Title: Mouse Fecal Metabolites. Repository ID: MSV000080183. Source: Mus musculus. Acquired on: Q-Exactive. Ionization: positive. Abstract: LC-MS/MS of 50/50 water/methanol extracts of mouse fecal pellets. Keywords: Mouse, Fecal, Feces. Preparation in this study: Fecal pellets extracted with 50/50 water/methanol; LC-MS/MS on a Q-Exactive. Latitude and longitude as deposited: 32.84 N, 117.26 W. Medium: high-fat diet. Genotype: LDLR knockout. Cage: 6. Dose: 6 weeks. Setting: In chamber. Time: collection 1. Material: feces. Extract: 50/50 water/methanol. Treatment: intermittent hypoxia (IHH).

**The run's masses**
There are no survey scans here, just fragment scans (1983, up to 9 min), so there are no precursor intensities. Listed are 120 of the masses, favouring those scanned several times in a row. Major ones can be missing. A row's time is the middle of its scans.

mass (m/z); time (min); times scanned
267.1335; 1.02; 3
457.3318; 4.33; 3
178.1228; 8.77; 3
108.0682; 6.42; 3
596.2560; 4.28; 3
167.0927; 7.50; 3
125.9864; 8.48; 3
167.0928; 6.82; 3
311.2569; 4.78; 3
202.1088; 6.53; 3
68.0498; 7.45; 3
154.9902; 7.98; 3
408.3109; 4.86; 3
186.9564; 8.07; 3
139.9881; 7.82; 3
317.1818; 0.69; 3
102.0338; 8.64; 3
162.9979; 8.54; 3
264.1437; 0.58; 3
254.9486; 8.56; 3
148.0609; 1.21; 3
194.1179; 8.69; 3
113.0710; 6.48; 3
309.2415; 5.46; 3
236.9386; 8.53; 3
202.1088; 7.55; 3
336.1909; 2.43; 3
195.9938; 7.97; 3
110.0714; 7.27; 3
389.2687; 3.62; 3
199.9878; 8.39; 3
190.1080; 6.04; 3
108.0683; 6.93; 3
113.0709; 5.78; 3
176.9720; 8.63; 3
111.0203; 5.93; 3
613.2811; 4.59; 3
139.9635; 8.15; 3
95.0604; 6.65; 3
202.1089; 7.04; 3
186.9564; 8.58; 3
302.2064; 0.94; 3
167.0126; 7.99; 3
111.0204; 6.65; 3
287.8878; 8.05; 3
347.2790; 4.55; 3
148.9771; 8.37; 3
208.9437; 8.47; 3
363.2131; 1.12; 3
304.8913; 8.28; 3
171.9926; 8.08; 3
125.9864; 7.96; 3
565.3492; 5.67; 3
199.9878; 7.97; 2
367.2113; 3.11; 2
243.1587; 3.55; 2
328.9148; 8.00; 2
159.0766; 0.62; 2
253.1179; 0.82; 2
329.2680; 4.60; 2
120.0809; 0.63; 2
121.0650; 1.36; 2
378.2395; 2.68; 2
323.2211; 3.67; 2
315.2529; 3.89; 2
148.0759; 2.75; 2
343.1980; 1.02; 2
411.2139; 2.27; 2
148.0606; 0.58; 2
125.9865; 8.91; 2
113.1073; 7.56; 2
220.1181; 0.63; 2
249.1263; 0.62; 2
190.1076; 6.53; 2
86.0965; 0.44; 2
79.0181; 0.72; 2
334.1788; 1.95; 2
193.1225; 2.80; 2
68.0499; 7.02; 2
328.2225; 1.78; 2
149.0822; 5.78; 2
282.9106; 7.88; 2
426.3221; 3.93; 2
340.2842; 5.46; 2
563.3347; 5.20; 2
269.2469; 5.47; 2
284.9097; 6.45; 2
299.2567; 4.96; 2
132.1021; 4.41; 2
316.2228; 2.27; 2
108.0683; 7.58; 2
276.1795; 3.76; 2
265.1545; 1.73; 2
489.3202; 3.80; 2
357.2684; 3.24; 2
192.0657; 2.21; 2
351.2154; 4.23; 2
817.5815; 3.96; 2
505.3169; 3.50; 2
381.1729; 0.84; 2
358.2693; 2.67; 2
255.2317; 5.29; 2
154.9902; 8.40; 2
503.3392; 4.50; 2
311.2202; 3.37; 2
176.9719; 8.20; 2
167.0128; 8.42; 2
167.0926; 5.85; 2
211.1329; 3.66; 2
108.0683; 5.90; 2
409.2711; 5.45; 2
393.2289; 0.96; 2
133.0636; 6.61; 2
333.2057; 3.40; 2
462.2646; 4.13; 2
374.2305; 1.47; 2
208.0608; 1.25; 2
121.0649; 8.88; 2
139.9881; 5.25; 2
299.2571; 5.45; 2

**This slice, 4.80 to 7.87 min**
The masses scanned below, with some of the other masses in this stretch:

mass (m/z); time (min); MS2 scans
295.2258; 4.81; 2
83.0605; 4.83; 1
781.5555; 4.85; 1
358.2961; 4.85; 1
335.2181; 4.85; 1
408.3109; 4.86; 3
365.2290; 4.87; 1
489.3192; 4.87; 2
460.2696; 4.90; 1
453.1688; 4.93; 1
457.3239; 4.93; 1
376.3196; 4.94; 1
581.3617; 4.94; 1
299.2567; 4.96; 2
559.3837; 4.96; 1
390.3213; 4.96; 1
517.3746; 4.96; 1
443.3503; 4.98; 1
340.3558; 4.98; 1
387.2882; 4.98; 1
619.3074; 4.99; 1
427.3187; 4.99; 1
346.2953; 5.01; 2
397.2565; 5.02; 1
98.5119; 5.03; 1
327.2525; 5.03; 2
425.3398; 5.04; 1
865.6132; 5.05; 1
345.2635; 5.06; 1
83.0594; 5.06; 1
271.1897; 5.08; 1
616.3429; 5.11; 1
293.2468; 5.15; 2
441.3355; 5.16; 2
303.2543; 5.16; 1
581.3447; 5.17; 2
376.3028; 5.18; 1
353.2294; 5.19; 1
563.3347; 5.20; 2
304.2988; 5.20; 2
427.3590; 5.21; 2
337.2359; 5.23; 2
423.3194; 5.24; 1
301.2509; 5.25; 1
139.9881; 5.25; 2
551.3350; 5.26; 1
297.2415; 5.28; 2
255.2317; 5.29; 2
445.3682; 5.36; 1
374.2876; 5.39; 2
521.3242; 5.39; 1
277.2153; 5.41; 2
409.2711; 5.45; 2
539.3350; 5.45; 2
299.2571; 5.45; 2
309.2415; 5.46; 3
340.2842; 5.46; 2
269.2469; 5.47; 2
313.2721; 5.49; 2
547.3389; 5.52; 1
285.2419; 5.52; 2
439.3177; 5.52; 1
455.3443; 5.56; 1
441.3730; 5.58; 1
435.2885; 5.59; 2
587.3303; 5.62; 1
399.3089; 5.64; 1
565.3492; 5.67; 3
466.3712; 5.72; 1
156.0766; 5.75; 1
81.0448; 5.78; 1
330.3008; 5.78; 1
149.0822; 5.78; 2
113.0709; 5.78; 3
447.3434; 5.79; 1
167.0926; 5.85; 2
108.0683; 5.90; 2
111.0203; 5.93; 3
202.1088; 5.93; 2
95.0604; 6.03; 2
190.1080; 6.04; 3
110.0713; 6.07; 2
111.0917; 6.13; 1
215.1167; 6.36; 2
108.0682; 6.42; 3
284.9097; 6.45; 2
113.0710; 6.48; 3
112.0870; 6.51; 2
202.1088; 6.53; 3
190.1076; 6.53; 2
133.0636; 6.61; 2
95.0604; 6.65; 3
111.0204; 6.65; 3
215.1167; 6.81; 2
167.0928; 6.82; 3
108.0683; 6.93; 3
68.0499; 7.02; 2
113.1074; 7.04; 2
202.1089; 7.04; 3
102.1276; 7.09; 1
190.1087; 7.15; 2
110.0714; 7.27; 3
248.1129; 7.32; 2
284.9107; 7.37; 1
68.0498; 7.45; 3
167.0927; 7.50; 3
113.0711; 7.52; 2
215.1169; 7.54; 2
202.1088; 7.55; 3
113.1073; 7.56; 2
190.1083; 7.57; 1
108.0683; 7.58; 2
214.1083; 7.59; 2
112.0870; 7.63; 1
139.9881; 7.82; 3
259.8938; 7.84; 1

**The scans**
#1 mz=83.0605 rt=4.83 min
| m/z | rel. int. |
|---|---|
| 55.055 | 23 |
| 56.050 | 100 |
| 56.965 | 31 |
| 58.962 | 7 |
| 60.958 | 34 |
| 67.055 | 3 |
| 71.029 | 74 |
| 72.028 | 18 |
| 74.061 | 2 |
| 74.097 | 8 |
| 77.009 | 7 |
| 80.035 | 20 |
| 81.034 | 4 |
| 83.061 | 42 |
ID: Losses from the precursor: HCN to 56.050. Composition C4H7N2+; not identified further. A better scan would help confirm this. Much of the strong signal is not assigned to this ion.

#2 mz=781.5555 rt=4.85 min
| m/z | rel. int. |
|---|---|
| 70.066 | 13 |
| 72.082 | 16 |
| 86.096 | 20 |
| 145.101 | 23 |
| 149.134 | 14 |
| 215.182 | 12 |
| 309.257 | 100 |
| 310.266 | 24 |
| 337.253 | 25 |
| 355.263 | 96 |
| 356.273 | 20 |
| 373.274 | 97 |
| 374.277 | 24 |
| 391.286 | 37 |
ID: Small ions: 145.101 C11H13+, 86.096 C5H12N+, 72.082 C4H10N+, 70.066 C4H8N+. Formula: undetermined. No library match.

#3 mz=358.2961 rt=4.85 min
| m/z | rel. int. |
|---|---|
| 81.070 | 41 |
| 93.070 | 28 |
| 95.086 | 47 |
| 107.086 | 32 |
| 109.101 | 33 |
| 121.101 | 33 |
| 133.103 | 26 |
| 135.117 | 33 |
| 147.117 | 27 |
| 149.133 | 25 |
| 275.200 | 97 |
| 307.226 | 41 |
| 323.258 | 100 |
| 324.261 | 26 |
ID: Losses from the precursor: H2O + NH3 to 323.258. Ion formula probably C20H40NO4+.

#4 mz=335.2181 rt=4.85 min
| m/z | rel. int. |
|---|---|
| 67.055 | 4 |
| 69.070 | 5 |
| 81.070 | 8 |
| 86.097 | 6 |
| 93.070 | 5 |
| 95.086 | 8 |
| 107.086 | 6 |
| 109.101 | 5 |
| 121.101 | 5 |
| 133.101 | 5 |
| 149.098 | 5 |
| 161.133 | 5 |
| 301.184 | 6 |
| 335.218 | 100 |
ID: Small ions: 109.101 C8H13+, 107.086 C8H11+, 95.086 C7H11+, 86.097 C5H12N+, 81.070 C6H9+. Formula: undetermined. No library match.

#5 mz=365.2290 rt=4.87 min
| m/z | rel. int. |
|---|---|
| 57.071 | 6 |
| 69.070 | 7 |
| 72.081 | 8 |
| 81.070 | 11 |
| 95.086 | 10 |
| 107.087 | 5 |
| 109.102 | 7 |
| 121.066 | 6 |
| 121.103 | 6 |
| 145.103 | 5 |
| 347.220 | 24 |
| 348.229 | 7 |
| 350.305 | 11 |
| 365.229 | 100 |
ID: Losses from the precursor: H2O to 347.220. C19H34NaO5+; most likely C19H34O5 as [M+Na]+. No structure assigned.

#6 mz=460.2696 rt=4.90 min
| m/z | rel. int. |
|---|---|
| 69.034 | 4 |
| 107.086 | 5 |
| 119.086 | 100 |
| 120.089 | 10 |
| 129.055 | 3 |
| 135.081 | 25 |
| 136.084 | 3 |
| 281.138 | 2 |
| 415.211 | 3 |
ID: Small ions: 119.086 C9H11+. Formula: undetermined. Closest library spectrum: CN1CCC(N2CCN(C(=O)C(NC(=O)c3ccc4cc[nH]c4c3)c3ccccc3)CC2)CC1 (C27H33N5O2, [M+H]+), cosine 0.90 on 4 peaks; too weak to name it.

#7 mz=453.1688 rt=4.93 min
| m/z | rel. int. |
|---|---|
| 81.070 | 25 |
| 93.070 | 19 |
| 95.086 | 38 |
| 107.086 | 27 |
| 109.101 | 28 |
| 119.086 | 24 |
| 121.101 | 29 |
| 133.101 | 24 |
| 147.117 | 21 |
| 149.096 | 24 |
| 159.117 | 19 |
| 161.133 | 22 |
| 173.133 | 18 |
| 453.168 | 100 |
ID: Small ions: 133.101 C10H13+, 109.101 C8H13+, 107.086 C8H11+, 95.086 C7H11+, 81.070 C6H9+. Formula: undetermined. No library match.

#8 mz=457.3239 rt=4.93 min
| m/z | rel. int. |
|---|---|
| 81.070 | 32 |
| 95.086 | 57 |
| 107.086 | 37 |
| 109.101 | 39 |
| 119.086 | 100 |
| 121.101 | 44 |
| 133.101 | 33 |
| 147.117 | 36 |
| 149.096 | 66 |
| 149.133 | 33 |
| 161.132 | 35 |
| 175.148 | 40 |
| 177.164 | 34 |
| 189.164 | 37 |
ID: Small ions: 147.117 C11H15+, 119.086 C9H11+, 109.101 C8H13+, 107.086 C8H11+, 95.086 C7H11+. Formula: undetermined. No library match.

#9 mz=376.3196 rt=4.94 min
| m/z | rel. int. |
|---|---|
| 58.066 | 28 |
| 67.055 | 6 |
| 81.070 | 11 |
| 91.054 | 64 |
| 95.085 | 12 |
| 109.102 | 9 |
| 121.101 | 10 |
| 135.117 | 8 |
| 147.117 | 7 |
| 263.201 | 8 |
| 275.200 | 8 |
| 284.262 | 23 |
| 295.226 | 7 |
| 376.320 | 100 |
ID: C24H42NO2+; most likely C24H42NO2 as [M]+. No structure assigned.

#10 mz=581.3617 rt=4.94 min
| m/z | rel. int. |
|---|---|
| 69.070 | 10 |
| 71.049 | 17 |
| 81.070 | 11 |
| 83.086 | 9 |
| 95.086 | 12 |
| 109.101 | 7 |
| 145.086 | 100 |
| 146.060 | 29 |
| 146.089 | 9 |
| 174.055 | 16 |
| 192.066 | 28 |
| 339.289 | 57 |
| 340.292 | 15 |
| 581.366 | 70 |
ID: Ion formula probably C30H54NaO9+. Another ion of the same compound would help confirm this.

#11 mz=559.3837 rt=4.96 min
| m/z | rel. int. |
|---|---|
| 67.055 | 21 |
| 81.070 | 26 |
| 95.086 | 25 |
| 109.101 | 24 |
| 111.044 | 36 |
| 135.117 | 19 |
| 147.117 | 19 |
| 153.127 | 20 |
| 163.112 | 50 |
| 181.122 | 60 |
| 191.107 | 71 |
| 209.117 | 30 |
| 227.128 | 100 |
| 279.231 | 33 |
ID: Fragment formulas: 227.128 C12H19O4+, 191.107 C12H15O2+, 181.122 C11H17O2+, 163.112 C11H15O+. C30H55O9+; most likely C30H54O9 as [M+H]+. No structure assigned.

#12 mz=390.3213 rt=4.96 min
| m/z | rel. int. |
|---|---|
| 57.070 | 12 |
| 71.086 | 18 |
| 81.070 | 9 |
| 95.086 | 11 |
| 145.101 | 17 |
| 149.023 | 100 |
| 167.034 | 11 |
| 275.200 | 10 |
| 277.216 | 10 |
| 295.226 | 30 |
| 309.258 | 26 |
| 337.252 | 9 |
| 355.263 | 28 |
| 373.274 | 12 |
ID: Ion formula probably C21H44NO5+. A better scan would help confirm this.

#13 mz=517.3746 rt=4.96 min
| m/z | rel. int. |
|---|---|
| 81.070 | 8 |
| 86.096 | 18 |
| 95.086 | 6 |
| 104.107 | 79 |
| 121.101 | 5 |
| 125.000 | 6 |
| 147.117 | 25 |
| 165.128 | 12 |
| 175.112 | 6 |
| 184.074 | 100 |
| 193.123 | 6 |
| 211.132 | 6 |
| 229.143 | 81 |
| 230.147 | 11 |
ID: Small ions: 147.117 C11H15+, 104.107 C5H14NO+, 95.086 C7H11+, 86.096 C5H12N+, 81.070 C6H9+. Formula: undetermined. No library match.

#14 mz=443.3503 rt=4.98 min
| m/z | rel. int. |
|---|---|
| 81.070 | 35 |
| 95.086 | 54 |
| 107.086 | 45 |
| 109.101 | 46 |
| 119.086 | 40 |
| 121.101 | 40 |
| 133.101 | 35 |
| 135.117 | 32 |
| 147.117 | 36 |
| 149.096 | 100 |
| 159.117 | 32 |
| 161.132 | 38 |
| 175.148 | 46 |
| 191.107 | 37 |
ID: Assigned product ions: 149.096 C10H13O+, 109.101 C8H13+, 95.086 C7H11+. C29H47O3+; most likely C29H46O3 as [M+H]+. No structure assigned.

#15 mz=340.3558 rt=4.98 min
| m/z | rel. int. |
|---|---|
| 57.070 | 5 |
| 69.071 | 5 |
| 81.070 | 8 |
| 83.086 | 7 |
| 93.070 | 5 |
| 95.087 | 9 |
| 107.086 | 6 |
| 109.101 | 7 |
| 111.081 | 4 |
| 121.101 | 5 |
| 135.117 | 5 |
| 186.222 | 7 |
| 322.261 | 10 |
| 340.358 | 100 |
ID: Ion formula probably C22H46NO+. A better scan would help confirm this.
Ranked candidates for C22H46NO [M]+: CCCCCCCCCC[N+](C)(C)CCCCCCCCC(C)=O (in silico): 10%; not listed: 90%

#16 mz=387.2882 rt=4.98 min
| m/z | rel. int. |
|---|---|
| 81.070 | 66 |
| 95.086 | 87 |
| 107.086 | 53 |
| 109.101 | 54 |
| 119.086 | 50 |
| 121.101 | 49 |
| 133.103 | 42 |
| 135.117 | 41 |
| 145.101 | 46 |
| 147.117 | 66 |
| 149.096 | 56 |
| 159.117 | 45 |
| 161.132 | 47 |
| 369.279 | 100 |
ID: Losses from the precursor: H2O to 369.279. Likely COC(=O)CCC(C)C1CCC2C3C(O)C(O)C4CC(O)CCC4(C)C3CCC12C or a close isomer (C25H42O5, [M+H-2H2O]+). Likely class: Steroids and steroid derivatives.
Ranked candidates: COC(=O)CCC(C)C1CCC2C3C(O)C(O)C4CC(O)CCC4(C)C3CCC12C as [M+H-2H2O]+: 22%; COC(=O)CCC(C)C1CCC2C3C(O)CC4(O)CC(O)CCC4(C)C3CCC12C as [M+H-2H2O]+: 8%; COC(=O)CCC(C)C1CCC2C3CC(=O)C4CC(O)CCC4(C)C3CCC12C as [M+H-H2O]+: 4%; not listed: 66%

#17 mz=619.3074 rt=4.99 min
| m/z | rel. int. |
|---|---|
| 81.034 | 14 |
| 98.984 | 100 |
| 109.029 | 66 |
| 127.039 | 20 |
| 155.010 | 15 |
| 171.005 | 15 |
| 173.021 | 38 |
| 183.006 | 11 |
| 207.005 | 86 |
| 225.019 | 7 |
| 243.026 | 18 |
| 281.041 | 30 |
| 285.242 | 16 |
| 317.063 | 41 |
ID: Ranked ion formulas (unconfirmed): C26H52O14P+, score 0.13. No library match.

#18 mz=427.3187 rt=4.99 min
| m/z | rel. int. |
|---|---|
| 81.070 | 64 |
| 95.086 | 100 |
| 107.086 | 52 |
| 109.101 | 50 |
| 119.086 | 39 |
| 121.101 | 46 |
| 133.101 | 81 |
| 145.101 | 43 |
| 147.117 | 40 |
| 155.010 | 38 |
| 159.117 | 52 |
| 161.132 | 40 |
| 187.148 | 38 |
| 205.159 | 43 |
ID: Small ions: 159.117 C12H15+, 133.101 C10H13+, 107.086 C8H11+, 95.086 C7H11+, 81.070 C6H9+. Ranked ion formulas (unconfirmed): C23H43N2O5+, score 0.08. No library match.

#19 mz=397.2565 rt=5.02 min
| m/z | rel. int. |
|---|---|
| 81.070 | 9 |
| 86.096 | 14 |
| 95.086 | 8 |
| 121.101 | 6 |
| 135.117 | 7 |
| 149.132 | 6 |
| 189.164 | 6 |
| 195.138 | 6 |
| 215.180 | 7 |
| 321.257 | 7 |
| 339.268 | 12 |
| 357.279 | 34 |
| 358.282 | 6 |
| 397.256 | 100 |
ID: Small ions: 149.132 C11H17+, 135.117 C10H15+, 95.086 C7H11+, 86.096 C5H12N+, 81.070 C6H9+. Formula: undetermined. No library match.

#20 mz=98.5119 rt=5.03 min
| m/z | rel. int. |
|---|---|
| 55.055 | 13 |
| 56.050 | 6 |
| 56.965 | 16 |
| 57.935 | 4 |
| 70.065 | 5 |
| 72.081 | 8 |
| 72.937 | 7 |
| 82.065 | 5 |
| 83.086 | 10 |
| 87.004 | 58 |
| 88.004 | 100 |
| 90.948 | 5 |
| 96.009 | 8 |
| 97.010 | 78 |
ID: Formula: undetermined. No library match.

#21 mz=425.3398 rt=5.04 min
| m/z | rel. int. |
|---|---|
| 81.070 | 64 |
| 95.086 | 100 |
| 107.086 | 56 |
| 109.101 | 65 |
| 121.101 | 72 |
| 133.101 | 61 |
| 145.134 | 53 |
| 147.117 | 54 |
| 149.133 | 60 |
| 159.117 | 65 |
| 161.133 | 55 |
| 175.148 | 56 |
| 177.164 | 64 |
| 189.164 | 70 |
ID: Small ions: 159.117 C12H15+, 133.101 C10H13+, 109.101 C8H13+, 95.086 C7H11+, 81.070 C6H9+. Ranked ion formulas (unconfirmed): C24H45N2O4+, score 0.12. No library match.

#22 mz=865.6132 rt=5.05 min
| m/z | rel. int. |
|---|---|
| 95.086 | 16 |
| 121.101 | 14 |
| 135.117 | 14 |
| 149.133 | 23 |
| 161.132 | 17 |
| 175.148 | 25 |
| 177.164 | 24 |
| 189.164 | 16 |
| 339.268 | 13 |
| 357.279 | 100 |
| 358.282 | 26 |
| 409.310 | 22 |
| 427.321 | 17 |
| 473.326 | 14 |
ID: Small ions: 161.132 C12H17+, 149.133 C11H17+, 135.117 C10H15+, 95.086 C7H11+. Formula: undetermined. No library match.

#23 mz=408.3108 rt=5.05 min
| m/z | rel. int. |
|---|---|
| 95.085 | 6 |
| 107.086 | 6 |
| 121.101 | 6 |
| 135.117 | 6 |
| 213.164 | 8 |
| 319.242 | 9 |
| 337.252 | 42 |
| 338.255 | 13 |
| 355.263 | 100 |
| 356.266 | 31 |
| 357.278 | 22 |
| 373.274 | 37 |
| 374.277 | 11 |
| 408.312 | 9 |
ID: Losses from the precursor: H2O + NH3 to 373.274. Assigned ions: 355.263 C24H35O2+, 337.252 C24H33O+. [M+NH4]+ of C24H38O4; a weak lead is 7alpha-hydroxy-3-oxo-5beta-cholan-24-oate, CC(CCC(=O)O)C1CCC2C3C(O)CC4CC(=O)CCC4(C)C3CCC12C or something close to it. Likely class: Steroids and steroid derivatives.
Ranked candidates for C24H38O4 [M+NH4]+: 7alpha-hydroxy-3-oxo-5beta-cholan-24-oate, CC(CCC(=O)O)C1CCC2C3C(O)CC4CC(=O)CCC4(C)C3CCC12C: 42%; 12alpha-hydroxy-3-oxo-5beta-cholan-24-oate, CC(CCC(=O)O)C1CCC2C3CCC4CC(=O)CCC4(C)C3CC(O)C12C: 24%; 3beta-Hydroxy-11-oxo-5beta-cholan-24-oic Acid, CC(CCC(=O)O)C1CCC2C3CCC4CC(O)CCC4(C)C3C(=O)CC12C: 6%; CC(CCC(=O)O)C1CCC2C3CC(=O)C4CC(O)CCC4(C)C3CCC12C: 5%; not listed: 23%

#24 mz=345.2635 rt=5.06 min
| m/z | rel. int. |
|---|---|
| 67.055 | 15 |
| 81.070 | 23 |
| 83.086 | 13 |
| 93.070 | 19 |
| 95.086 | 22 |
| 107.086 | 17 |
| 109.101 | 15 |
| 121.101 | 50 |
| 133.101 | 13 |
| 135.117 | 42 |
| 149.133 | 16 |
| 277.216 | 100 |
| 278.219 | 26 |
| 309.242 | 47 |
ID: Losses from the precursor: 2 H2O to 309.242. Fragment formulas: 309.242 C19H33O3+, 277.216 C18H29O2+, 135.117 C10H15+, 95.086 C7H11+, 93.070 C7H9+, 81.070 C6H9+. Tentatively the lipid FA 18:1;O3 methyl ester (C19H36O5, [M+H]+).

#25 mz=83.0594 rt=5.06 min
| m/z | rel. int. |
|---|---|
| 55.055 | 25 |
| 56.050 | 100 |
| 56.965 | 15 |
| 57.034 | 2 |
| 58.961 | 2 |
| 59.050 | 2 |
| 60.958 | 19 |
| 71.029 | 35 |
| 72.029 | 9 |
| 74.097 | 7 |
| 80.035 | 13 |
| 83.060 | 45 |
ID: [M+H]+ of C4H6N2; best candidate, uncertain: Fomepizole, Cc1cn[nH]c1.

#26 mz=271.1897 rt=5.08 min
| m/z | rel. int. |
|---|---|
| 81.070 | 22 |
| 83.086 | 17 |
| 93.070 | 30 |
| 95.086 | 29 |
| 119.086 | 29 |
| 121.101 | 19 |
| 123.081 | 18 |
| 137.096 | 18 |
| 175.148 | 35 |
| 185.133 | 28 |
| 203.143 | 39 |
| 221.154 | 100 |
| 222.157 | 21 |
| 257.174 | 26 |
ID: Tentatively the lipid FA 14:2;O2 methyl ester (C15H26O4, [M+H]+).

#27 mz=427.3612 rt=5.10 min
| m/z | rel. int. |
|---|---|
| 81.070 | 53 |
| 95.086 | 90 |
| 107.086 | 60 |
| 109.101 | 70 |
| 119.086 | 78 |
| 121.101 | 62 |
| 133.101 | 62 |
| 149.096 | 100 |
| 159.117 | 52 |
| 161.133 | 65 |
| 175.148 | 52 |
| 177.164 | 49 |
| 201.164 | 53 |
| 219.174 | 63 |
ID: Small ions: 161.133 C12H17+, 133.101 C10H13+, 119.086 C9H11+, 109.101 C8H13+, 95.086 C7H11+. Ranked ion formulas (unconfirmed): C23H47N4O3+, score 0.52. Top candidate: [M+H]+ of C23H46N4O3. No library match.

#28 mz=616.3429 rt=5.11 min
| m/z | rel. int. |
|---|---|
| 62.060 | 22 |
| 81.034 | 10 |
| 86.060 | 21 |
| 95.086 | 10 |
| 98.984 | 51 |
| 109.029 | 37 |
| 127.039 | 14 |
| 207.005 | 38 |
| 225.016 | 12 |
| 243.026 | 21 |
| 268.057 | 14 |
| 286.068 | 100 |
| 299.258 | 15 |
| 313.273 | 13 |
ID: Assigned product ions: 286.068 C8H17NO8P+, 207.005 C6H8O6P+, 109.029 C6H5O2+, 98.984 H4O4P+, 86.060 C4H8NO+, 62.060 C2H8NO+. C27H55NO12P+; most likely C27H54NO12P as [M+H]+. No structure assigned.
Ranked candidates for C27H54NO12P [M+H]+: CCCCCCCCCCCCCCCC(=O)OCC(O)COC1OC(COP(=O)(O)OCCN)C(O)C(O)C1O (in silico): 17%; not listed: 83%

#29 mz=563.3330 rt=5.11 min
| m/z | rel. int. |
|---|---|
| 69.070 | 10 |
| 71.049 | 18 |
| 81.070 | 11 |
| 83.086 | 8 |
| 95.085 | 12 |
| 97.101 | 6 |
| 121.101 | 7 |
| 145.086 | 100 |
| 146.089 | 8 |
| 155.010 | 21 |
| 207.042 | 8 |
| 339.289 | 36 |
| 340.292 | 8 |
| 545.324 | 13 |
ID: Losses from the precursor: H2O to 545.324. Ion formula probably C28H52O9P+.

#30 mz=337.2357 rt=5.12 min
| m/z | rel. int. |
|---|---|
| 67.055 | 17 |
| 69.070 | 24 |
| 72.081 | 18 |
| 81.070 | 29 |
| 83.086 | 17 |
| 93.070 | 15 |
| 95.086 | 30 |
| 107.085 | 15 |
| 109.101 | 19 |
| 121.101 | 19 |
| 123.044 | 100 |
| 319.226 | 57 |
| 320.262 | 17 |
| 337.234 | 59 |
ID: Losses from the precursor: H2O to 319.226. C18H34NaO4+; most likely C18H34O4 as [M+Na]+. No structure assigned. Likely class: Fatty Acyls. Another ion of the same compound would help confirm this.

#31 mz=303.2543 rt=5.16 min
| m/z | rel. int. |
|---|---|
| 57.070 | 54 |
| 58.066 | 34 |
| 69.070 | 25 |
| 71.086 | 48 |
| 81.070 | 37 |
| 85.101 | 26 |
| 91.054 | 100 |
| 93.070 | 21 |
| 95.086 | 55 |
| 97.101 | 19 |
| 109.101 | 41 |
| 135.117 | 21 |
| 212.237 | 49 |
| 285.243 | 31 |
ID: Losses from the precursor: H2O to 285.243. Fragment formulas: 95.086 C7H11+, 91.054 C7H7+. Tentatively the lipid MG 14:0 (C17H34O4, [M+H]+).

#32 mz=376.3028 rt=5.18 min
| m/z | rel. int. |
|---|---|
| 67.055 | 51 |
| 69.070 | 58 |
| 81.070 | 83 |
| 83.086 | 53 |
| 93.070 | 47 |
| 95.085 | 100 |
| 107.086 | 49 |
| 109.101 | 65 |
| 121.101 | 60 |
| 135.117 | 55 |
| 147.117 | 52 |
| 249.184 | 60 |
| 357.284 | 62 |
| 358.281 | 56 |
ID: Ion formula probably C20H42NO5+. A better scan would help confirm this.

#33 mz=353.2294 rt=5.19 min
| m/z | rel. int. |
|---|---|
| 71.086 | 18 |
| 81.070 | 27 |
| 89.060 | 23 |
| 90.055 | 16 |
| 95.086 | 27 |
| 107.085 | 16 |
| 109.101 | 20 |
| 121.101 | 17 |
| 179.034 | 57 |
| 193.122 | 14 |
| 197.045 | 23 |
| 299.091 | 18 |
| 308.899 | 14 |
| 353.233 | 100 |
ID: Small ions: 109.101 C8H13+, 95.086 C7H11+, 89.060 C4H9O2+, 81.070 C6H9+, 71.086 C5H11+. Formula: undetermined. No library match.

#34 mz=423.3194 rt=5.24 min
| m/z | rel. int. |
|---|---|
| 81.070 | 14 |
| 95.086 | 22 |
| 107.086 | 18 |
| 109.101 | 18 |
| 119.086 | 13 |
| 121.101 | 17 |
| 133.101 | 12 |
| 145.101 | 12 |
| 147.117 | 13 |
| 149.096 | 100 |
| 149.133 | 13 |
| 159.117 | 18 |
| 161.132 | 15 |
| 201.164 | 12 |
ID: Small ions: 161.132 C12H17+, 159.117 C12H15+, 109.101 C8H13+, 107.086 C8H11+, 95.086 C7H11+. Ranked ion formulas (unconfirmed): C24H43N2O4+, score 0.29. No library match.

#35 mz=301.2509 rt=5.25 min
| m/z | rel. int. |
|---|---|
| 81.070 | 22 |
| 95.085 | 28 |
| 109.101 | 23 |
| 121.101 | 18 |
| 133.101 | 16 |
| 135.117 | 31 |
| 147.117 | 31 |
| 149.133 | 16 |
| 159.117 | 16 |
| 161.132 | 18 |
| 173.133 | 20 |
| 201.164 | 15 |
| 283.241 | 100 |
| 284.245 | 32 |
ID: Losses from the precursor: H2O to 283.241. Ion formula probably C21H33O+.
Ranked candidates for C21H32O [M+H]+: Allylestrenol, C=CCC1(O)CCC2C3CCC4=CCCCC4C3CCC21C: 18%; not listed: 82%

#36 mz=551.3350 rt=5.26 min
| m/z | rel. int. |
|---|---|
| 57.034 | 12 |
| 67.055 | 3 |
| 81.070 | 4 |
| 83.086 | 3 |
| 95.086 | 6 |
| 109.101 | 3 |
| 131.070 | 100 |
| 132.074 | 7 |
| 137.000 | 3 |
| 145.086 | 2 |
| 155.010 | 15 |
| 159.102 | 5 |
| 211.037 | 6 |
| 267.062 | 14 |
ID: Ion formula probably C27H52O9P+.

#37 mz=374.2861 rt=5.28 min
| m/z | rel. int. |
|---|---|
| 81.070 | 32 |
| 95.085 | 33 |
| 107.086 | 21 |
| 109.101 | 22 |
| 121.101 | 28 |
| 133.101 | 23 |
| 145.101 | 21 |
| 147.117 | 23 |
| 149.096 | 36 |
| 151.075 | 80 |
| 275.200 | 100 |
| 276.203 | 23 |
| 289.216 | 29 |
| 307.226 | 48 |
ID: Small ions: 147.117 C11H15+, 133.101 C10H13+, 109.101 C8H13+, 95.085 C7H11+, 81.070 C6H9+. Formula: undetermined. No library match.

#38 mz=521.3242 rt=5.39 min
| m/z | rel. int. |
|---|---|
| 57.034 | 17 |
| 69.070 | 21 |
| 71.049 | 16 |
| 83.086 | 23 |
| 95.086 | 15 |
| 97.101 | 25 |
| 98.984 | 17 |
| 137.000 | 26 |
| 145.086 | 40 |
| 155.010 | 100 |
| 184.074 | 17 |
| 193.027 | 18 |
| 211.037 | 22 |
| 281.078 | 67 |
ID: Small ions: 97.101 C7H13+, 95.086 C7H11+, 83.086 C6H11+, 69.070 C5H9+, 57.034 C3H5O+. Ranked ion formulas (unconfirmed): C26H50O8P+, score 0.20. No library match.

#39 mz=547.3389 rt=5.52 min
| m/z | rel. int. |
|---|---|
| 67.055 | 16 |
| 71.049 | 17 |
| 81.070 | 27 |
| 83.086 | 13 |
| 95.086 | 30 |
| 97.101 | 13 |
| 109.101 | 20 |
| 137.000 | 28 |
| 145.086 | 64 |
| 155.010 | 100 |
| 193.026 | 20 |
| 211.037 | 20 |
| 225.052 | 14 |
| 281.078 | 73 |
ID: Assigned product ions: 281.078 C10H18O7P+, 155.010 C3H8O5P+, 145.086 C7H13O3+, 137.000 C3H6O4P+, 95.086 C7H11+, 81.070 C6H9+. C28H52O8P+; most likely C28H51O8P as [M+H]+. No structure assigned. Likely class: Glycerophospholipids.

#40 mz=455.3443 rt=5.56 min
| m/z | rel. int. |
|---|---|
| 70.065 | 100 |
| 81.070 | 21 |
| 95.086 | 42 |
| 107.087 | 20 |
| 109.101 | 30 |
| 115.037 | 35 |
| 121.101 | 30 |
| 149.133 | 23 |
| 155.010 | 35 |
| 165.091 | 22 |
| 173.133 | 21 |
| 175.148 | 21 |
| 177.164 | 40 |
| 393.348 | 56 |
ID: Small ions: 173.133 C13H17+, 149.133 C11H17+, 109.101 C8H13+, 95.086 C7H11+, 70.065 C4H8N+. Formula: undetermined. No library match.

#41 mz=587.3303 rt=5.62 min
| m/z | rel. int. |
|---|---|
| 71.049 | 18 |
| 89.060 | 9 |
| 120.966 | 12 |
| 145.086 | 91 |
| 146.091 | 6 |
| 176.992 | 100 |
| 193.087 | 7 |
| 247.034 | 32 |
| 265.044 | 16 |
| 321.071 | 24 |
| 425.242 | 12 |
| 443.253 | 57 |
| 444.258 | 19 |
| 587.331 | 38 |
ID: Fragments: 247.034 C7H13NaO6P+, 176.992 C3H7NaO5P+, 145.086 C7H13O3+, 71.049 C4H7O+. Ion formula probably C28H53NaO9P+.

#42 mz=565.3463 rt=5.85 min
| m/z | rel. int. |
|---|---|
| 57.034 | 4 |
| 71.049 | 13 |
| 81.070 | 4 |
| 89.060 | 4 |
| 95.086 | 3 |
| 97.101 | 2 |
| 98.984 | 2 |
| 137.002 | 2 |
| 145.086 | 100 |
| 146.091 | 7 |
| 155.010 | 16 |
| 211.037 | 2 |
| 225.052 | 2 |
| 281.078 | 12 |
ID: Assigned product ions: 155.010 C3H8O5P+, 145.086 C7H13O3+. Ion formula probably C28H54O9P+.

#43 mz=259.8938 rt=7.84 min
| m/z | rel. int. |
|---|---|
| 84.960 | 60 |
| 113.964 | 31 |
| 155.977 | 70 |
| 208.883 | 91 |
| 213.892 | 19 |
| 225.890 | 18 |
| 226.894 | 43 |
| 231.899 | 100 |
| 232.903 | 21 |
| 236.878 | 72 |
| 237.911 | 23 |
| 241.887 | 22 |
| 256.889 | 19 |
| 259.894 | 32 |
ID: Reads as inorganic or metal-containing ion.

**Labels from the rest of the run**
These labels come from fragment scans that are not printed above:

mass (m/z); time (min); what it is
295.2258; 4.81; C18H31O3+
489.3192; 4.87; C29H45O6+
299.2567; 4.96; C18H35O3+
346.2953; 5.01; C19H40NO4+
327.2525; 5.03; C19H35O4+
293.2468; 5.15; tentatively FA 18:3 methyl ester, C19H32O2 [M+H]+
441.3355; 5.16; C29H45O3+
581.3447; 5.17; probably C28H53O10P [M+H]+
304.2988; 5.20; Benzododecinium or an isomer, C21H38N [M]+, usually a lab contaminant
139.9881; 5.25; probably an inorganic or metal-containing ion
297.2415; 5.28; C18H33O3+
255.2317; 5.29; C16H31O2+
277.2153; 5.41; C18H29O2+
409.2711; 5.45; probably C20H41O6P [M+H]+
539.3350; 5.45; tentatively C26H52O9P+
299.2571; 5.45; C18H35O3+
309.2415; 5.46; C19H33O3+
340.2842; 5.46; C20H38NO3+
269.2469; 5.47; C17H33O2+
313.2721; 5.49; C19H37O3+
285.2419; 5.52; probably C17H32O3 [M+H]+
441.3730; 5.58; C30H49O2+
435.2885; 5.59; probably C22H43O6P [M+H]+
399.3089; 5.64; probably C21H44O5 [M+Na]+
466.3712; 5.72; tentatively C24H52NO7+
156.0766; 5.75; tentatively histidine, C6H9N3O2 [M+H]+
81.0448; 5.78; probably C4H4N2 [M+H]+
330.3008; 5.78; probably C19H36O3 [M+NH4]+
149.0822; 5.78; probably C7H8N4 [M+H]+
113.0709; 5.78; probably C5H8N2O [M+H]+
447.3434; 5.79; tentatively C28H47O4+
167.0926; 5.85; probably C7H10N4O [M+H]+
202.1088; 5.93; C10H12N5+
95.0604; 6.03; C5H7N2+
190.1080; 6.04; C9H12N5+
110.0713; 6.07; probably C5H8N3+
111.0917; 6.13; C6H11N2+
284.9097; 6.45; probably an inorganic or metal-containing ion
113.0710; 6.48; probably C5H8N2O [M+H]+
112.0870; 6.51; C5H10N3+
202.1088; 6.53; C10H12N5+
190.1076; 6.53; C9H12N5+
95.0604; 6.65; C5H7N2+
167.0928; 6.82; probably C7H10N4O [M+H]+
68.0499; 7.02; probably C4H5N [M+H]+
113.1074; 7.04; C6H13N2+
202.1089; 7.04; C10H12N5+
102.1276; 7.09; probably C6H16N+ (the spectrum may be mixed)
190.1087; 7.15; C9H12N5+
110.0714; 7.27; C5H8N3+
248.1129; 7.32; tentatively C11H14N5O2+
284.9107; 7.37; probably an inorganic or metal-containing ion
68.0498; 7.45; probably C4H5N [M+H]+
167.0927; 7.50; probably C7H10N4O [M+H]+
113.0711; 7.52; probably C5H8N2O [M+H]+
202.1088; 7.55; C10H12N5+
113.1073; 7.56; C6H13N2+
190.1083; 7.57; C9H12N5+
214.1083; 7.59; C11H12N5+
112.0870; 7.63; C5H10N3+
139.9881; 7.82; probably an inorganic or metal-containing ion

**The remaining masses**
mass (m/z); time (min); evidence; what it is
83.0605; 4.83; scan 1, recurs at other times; probably C4H7N2+ (the spectrum may be mixed) (perhaps background, or a peak's tail)
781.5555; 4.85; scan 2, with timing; probably [2M+H]+ of the molecule that gives 408.3109 (tentatively 7alpha-hydroxy-3-oxo-5beta-cholan-24-oate or an isomer)
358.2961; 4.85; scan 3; tentatively C20H40NO4+
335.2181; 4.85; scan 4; no label
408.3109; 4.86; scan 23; tentatively 7alpha-hydroxy-3-oxo-5beta-cholan-24-oate or an isomer, C24H38O4 [M+NH4]+
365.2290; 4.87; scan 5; probably C19H34O5 [M+Na]+
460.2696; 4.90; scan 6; no label
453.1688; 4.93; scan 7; no label
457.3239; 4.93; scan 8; no label
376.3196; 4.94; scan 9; probably C24H42NO2 [M]+
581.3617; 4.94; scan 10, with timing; probably [M+Na]+ of the molecule that gives 559.3837 (C30H54O9)
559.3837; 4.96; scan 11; probably C30H54O9 [M+H]+
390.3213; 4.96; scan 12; tentatively C21H44NO5+
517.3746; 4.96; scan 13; no label
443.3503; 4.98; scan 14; probably C29H46O3 [M+H]+
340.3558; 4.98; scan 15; tentatively C22H46NO+
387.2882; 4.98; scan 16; likely COC(=O)CCC(C)C1CCC2C3C(O)C(O)C4CC(O)CCC4(C)C3CCC12C or an isomer, C25H42O5 [M+H-2H2O]+
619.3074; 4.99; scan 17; no label
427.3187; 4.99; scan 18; no label
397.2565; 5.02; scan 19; no label
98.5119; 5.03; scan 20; no label
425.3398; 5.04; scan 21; no label
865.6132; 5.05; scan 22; no label
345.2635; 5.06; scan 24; tentatively FA 18:1;O3 methyl ester, C19H36O5 [M+H]+
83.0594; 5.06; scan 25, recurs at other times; tentatively Fomepizole, C4H6N2 [M+H]+ (perhaps background, or a peak's tail)
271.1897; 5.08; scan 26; tentatively FA 14:2;O2 methyl ester, C15H26O4 [M+H]+
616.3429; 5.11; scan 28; probably C27H54NO12P [M+H]+
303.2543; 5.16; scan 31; tentatively MG 14:0, C17H34O4 [M+H]+
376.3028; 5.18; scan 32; tentatively C20H42NO5+
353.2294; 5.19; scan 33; no label
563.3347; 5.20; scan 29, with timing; probably [M+H-H2O]+ of the molecule that gives 581.3447 (C28H53O10P)
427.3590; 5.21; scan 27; no label
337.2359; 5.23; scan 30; probably C18H34O4 [M+Na]+
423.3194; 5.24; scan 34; no label
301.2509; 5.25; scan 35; tentatively C21H33O+
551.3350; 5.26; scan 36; tentatively C27H52O9P+
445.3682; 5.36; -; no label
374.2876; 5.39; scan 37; no label
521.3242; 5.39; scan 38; no label
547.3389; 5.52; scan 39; probably C28H51O8P [M+H]+
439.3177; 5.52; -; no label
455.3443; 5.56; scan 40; no label
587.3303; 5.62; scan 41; tentatively C28H53NaO9P+
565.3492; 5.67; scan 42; tentatively C28H54O9P+
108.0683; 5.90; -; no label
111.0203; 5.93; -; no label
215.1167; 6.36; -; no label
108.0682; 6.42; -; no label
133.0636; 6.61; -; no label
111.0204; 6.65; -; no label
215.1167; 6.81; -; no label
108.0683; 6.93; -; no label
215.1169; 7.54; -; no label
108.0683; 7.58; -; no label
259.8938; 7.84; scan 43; probably an inorganic or metal-containing ion

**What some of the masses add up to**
- At 4.86 min, 2 masses probably come from one molecule, tentatively 7alpha-hydroxy-3-oxo-5beta-cholan-24-oate or an isomer (C24H38O4): 408.3109 [M+NH4]+ and 781.5555 [2M+H]+.
- At 4.96 min, 2 masses probably come from one molecule, C30H54O9: 559.3837 [M+H]+ and 581.3617 [M+Na]+.
- At 5.17 min, 2 masses probably come from one molecule, C28H53O10P: 581.3447 [M+H]+ and 563.3347 [M+H-H2O]+.